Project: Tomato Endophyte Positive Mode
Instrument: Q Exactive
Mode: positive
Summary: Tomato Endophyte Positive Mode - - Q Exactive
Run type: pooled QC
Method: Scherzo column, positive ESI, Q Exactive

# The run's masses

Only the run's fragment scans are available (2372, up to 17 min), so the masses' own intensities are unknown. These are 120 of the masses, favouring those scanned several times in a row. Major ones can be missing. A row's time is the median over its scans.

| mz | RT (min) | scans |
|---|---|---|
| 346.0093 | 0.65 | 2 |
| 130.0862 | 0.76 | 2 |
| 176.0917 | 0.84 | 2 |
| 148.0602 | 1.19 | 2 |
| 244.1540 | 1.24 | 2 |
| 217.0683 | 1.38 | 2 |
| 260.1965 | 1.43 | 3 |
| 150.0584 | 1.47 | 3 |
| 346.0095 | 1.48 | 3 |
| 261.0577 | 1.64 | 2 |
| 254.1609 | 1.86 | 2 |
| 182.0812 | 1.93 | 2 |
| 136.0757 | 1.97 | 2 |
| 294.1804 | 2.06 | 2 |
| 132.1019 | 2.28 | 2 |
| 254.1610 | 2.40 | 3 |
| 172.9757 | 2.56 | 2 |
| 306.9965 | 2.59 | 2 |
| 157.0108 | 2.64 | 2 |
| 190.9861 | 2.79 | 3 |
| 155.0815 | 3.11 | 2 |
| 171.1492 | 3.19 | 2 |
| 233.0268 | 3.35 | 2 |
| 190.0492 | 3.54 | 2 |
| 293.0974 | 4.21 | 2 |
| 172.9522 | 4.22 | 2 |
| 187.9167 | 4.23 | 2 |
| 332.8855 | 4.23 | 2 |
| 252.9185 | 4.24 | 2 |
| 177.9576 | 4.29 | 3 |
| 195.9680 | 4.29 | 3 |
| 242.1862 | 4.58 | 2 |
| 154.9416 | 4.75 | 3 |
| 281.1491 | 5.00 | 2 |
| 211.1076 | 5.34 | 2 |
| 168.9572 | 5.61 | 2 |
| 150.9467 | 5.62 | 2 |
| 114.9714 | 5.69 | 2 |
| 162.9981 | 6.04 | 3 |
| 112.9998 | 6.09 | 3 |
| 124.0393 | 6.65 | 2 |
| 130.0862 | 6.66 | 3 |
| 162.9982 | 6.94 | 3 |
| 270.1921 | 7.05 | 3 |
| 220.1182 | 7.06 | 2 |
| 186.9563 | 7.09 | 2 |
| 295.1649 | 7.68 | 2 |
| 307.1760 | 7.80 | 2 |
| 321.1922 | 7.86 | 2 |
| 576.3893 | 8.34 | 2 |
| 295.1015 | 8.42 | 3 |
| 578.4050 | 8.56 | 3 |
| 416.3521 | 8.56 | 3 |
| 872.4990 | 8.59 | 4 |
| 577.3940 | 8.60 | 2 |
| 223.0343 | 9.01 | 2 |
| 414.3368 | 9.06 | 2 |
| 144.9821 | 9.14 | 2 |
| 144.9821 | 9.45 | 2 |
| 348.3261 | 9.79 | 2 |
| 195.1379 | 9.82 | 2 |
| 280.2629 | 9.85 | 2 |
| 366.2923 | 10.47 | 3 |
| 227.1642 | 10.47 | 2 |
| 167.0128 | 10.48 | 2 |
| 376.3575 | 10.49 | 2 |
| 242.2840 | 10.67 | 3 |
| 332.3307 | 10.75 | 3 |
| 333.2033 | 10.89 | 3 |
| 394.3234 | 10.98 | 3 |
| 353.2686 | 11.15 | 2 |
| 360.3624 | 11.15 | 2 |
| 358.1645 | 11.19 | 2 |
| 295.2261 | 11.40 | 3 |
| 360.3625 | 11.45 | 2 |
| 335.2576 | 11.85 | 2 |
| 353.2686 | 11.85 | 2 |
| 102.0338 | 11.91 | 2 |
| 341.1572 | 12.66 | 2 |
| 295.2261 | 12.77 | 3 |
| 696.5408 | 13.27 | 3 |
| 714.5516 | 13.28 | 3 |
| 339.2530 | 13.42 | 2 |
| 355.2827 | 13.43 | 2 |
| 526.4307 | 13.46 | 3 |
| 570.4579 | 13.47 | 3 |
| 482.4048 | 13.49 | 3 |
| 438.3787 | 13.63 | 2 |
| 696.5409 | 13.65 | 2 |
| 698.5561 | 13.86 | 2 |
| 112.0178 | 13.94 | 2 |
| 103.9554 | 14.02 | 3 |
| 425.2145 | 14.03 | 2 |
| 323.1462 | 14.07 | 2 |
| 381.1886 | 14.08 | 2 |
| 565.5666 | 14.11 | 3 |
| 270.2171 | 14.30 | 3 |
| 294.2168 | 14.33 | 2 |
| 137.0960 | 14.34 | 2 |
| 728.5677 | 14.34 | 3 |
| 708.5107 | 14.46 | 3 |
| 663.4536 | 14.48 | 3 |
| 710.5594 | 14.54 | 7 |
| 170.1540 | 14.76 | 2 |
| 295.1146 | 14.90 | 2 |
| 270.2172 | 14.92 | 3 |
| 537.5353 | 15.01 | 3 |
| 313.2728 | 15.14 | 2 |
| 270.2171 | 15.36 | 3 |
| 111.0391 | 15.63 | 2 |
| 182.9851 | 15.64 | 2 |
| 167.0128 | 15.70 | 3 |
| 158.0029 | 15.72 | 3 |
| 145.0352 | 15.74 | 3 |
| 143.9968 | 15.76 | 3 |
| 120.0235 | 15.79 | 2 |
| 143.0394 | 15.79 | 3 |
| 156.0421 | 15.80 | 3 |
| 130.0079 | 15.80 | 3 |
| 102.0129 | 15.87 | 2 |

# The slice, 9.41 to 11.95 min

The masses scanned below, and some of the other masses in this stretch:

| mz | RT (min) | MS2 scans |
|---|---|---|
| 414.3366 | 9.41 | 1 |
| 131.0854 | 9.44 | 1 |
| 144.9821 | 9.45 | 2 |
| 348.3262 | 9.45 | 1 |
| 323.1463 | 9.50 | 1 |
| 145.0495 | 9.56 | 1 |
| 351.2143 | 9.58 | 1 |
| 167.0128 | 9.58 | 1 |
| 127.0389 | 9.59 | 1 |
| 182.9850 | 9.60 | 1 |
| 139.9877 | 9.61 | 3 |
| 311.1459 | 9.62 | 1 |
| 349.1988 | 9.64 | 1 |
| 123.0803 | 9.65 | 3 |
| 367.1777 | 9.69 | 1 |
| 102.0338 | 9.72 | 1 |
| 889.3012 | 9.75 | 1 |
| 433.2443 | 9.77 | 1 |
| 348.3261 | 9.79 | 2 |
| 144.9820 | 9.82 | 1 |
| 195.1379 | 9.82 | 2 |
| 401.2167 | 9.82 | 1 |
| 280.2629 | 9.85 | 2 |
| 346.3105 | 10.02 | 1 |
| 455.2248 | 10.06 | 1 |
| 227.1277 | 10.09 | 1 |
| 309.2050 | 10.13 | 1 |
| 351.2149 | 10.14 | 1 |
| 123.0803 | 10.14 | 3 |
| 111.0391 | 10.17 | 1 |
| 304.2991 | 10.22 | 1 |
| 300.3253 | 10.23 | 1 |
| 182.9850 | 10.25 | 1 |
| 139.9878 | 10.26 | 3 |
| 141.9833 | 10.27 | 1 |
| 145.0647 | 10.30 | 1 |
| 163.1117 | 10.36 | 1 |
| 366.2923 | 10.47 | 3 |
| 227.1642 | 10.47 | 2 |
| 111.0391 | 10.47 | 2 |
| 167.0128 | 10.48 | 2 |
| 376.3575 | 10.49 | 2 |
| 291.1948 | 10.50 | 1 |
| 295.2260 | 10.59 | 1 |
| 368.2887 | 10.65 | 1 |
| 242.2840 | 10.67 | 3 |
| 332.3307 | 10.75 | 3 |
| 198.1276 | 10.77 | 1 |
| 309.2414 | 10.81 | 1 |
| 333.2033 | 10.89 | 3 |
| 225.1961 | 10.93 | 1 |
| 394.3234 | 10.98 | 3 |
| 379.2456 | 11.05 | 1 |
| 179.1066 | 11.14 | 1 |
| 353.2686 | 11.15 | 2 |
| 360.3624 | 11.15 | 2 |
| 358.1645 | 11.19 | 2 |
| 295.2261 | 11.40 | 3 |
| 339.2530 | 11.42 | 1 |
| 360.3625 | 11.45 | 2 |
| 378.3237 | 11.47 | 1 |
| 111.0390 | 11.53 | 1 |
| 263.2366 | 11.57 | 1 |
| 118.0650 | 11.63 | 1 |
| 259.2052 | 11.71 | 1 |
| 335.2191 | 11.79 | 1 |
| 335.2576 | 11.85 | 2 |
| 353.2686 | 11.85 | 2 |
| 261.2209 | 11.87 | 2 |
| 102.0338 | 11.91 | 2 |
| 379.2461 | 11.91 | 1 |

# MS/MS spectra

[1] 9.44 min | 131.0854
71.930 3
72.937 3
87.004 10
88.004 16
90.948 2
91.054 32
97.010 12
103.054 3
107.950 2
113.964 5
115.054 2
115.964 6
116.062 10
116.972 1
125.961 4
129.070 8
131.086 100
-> Best ion formula, uncertain: C10H11+.

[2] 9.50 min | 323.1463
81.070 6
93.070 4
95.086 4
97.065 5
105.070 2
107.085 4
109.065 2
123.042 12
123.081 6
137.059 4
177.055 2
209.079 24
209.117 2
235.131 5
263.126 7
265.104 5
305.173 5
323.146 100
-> Best ion formula, uncertain: C15H24NaO6+.
Annotated peaks: 81.070 = C6H9+; 93.070 = C7H9+; 95.086 = C7H11+; 97.065 = C6H9O+; 105.070 = C8H9+; 107.085 = C8H11+; 109.065 = C7H9O+; 123.042 = C5H8NaO2+; 123.081 = C8H11O+; 177.055 = C10H9O3+; 209.079 = C9H14NaO4+; 209.117 = C12H17O3+; 235.131 = C12H20NaO3+ (loss of C3H4O3); 263.126 = C13H20NaO4+ (loss of C2H4O2); 265.104 = C12H18NaO5+ (loss of C3H6O); 323.146 = C15H24NaO6+ precursor

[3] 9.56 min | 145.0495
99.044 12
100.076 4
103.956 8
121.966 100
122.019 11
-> The ion is C6H9O4+. Some main peaks are unassigned, so the spectrum may be mixed.

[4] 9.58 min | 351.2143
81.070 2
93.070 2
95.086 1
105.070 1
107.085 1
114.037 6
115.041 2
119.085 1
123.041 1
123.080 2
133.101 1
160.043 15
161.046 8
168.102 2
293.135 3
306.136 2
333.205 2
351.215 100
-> Best ion formula, uncertain: C20H31O5+. This scan alone may not settle the call.

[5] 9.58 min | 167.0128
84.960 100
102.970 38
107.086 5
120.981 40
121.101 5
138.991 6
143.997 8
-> Reads as inorganic or metal-containing ion.

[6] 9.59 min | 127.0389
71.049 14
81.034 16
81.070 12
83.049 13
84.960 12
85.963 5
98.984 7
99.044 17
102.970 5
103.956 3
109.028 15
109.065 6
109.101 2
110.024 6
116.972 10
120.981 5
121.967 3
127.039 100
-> The ion is C6H7O3+. This scan alone may not settle the call.

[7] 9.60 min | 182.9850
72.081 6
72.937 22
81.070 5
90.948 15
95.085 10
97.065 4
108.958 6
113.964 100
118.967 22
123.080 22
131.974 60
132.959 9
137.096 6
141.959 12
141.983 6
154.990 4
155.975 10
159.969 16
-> Reads as inorganic or metal-containing ion.

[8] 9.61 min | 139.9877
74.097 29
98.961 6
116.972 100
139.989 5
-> Reads as inorganic or metal-containing ion.

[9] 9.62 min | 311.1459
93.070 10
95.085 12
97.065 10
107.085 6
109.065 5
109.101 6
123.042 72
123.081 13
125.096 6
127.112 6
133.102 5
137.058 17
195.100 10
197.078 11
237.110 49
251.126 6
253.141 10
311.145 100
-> C14H24NaO6+; most likely C14H24O6 as [M+Na]+. No structure assigned. This scan alone may not settle the call.
Annotated peaks: 93.070 = C7H9+; 95.085 = C7H11+; 97.065 = C6H9O+; 107.085 = C8H11+; 109.065 = C7H9O+; 109.101 = C8H13+; 123.042 = C5H8NaO2+; 123.081 = C8H11O+; 125.096 = C8H13O+; 127.112 = C8H15O+; 133.102 = C10H13+; 137.058 = C6H10NaO2+; 195.100 = C9H16NaO3+; 197.078 = C8H14NaO4+; 237.110 = C11H18NaO4+ (loss of C3H6O2); 251.126 = C12H20NaO4+ (loss of C2H4O2); 253.141 = C12H22NaO4+ (loss of C2H2O2); 311.145 = C14H24NaO6+ precursor

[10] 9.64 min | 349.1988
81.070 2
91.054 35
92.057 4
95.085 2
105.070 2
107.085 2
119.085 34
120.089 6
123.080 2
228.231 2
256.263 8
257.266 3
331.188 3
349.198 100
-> Best ion formula, uncertain: C18H30NaO5+.
Annotated peaks: 81.070 = C6H9+; 91.054 = C7H7+; 95.085 = C7H11+; 105.070 = C8H9+; 107.085 = C8H11+; 119.085 = C9H11+; 123.080 = C8H11O+; 331.188 = C18H28NaO4+ (loss of H2O); 349.198 = C18H30NaO5+ precursor

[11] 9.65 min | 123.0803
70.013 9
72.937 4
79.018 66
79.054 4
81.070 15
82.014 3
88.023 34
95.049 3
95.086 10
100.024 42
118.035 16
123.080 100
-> C8H11O+; most likely C8H10O as [M+H]+. No structure assigned.

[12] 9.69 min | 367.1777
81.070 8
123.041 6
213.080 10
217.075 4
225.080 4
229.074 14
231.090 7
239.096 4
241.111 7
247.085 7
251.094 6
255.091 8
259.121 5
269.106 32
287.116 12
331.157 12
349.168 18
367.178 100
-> Reads as metal adduct ion.

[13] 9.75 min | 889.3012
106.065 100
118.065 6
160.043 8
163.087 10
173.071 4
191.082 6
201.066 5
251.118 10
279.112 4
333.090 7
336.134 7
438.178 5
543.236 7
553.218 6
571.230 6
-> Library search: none. Formula: undetermined. By mass alone: 118.065 C8H8N+, 106.065 C7H8N+.

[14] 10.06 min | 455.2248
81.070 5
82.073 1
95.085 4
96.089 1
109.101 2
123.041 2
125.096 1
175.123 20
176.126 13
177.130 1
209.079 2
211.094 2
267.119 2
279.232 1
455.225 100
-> Best ion formula, uncertain: C21H36NaO9+. This scan alone may not settle the call.

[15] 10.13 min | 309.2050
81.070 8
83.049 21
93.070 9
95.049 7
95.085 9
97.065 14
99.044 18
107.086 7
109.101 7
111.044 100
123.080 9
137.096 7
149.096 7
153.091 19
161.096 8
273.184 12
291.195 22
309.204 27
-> A weak lead: FA 18:4;O2, C18H28O4, [M+H]+.
Annotated peaks: 81.070 = C6H9+; 83.049 = C5H7O+; 93.070 = C7H9+; 95.049 = C6H7O+; 95.085 = C7H11+; 97.065 = C6H9O+; 99.044 = C5H7O2+; 107.086 = C8H11+; 109.101 = C8H13+; 111.044 = C6H7O2+; 123.080 = C8H11O+; 137.096 = C9H13O+; 149.096 = C10H13O+; 153.091 = C9H13O2+; 161.096 = C11H13O+; 273.184 = C18H25O2+ (loss of 2 H2O); 291.195 = C18H27O3+ (loss of H2O); 309.204 = C18H29O4+ precursor

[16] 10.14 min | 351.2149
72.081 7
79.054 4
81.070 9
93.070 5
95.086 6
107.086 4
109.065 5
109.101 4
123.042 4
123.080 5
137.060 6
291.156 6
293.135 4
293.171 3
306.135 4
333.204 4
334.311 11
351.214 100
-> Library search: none. Formula: undetermined. Neutral losses: H2O to 333.204. By mass alone: 109.101 C8H13+, 109.065 C7H9O+, 107.086 C8H11+, 95.086 C7H11+, 93.070 C7H9+, 81.070 C6H9+, 79.054 C6H7+, 72.081 C4H10N+.

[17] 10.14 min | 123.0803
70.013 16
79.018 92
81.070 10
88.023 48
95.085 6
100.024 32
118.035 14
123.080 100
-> C8H11O+; most likely C8H10O as [M+H]+. No structure assigned.

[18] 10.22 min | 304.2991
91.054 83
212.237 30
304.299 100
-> Benzododecinium, CCCCCCCCCCCC[N+](C)(C)Cc1ccccc1 or a close isomer (C21H38N, [M]+). Class: Benzene and substituted derivatives.
Annotated peaks: 91.054 = C7H7+; 212.237 = C14H30N+ (loss of C7H8); 304.299 = C21H38N+ precursor

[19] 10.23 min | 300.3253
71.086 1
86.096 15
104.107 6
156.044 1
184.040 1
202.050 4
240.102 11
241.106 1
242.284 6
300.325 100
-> [M]+ of C19H42NO; a weak lead is 2-hydroxypropyl-dimethyl-tetradecylazanium, CCCCCCCCCCCCCC[N+](C)(C)CC(C)O or something close to it. Class: Organonitrogen compounds.
Annotated peaks: 71.086 = C5H11+; 86.096 = C5H12N+; 104.107 = C5H14NO+; 242.284 = C16H36N+ (loss of C3H6O); 300.325 = C19H42NO+ precursor

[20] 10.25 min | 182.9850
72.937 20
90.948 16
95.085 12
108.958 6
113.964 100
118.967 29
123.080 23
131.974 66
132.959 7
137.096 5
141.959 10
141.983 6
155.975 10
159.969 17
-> Reads as inorganic or metal-containing ion.

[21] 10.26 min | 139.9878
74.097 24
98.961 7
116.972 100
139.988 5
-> Reads as inorganic or metal-containing ion.

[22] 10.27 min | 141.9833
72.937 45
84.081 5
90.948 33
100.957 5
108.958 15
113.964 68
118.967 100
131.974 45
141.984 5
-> Reads as inorganic or metal-containing ion.

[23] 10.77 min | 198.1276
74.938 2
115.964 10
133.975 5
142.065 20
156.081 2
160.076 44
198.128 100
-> The ion is C14H16N+.

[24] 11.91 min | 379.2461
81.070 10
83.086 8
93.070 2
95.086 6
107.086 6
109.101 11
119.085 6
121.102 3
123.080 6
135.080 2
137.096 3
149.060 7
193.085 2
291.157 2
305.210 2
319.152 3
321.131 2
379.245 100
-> C20H36NaO5+; most likely C20H36O5 as [M+Na]+. No structure assigned. This scan alone may not settle the call.
Annotated peaks: 81.070 = C6H9+; 83.086 = C6H11+; 93.070 = C7H9+; 95.086 = C7H11+; 107.086 = C8H11+; 109.101 = C8H13+; 119.085 = C9H11+; 121.102 = C9H13+; 123.080 = C8H11O+; 135.080 = C9H11O+; 137.096 = C9H13O+; 149.060 = C9H9O2+; 291.157 = C15H24NaO4+ (loss of C5H12O); 379.245 = C20H36NaO5+ precursor

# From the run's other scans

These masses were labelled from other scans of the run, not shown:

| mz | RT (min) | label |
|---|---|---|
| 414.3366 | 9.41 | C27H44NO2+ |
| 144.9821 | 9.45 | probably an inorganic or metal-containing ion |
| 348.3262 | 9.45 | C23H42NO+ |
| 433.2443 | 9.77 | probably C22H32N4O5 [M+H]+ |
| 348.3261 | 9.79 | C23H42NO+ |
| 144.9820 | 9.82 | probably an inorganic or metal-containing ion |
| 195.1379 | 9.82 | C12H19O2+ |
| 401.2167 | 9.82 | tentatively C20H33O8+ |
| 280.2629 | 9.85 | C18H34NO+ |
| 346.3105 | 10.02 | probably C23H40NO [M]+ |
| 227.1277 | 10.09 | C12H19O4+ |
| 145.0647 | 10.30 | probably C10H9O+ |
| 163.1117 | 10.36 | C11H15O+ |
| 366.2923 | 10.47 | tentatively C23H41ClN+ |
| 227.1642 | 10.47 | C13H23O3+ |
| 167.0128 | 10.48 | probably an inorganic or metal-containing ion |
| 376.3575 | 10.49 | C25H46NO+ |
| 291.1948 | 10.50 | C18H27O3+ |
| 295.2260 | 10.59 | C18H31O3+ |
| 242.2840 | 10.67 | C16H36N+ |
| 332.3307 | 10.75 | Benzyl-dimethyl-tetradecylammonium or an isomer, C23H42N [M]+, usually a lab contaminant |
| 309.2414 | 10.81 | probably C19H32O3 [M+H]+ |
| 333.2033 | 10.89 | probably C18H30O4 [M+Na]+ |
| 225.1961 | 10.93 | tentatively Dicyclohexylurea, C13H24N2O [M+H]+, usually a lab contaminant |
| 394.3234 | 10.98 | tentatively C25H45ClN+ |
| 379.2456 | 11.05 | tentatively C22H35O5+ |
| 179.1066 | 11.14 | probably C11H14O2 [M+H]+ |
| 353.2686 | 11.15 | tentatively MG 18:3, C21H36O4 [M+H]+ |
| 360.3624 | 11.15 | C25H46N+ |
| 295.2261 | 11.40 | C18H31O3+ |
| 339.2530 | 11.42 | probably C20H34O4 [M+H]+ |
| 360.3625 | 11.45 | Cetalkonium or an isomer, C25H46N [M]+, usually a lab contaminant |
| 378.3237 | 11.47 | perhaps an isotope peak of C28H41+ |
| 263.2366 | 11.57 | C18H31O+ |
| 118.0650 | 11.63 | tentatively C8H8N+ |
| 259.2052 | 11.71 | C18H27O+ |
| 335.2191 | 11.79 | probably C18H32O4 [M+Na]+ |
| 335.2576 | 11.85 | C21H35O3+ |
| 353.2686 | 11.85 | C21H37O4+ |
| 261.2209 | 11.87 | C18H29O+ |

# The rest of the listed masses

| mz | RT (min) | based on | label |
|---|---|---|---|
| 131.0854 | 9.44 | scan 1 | tentatively C10H11+ |
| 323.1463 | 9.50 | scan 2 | tentatively C15H24NaO6+ |
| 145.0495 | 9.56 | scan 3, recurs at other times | probably C6H9O4+ (the spectrum may be mixed) (perhaps background, or a peak's tail) |
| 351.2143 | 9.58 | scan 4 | tentatively C20H31O5+ |
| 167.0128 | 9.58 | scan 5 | probably an inorganic or metal-containing ion |
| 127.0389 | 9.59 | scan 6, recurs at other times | probably C6H7O3+ (perhaps background, or a peak's tail) |
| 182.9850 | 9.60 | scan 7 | probably an inorganic or metal-containing ion |
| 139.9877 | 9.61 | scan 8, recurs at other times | probably an inorganic or metal-containing ion (perhaps background, or a peak's tail) |
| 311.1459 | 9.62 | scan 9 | probably C14H24O6 [M+Na]+ |
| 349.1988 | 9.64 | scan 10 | tentatively C18H30NaO5+ |
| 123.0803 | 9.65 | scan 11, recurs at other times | probably C8H10O [M+H]+ (perhaps background, or a peak's tail) |
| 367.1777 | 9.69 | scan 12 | probably a metal adduct ion |
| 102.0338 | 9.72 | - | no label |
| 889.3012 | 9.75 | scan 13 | no label |
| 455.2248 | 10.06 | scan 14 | tentatively C21H36NaO9+ |
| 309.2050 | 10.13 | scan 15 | tentatively FA 18:4;O2, C18H28O4 [M+H]+ |
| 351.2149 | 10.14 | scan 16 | no label |
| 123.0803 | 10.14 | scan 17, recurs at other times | probably C8H10O [M+H]+ (perhaps background, or a peak's tail) |
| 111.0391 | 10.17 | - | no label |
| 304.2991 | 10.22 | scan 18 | Benzododecinium or an isomer, C21H38N [M]+, usually a lab contaminant |
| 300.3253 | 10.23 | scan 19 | tentatively 2-hydroxypropyl-dimethyl-tetradecylazanium or an isomer, C19H42NO [M]+, usually a lab contaminant |
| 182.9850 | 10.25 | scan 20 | probably an inorganic or metal-containing ion |
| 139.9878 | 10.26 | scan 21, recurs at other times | probably an inorganic or metal-containing ion (perhaps background, or a peak's tail) |
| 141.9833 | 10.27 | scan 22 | probably an inorganic or metal-containing ion |
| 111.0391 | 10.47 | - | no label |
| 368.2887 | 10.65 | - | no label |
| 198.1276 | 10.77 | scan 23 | probably C14H16N+ |
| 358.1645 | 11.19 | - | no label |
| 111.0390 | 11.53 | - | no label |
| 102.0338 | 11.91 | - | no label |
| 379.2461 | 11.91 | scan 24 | probably C20H36O5 [M+Na]+ |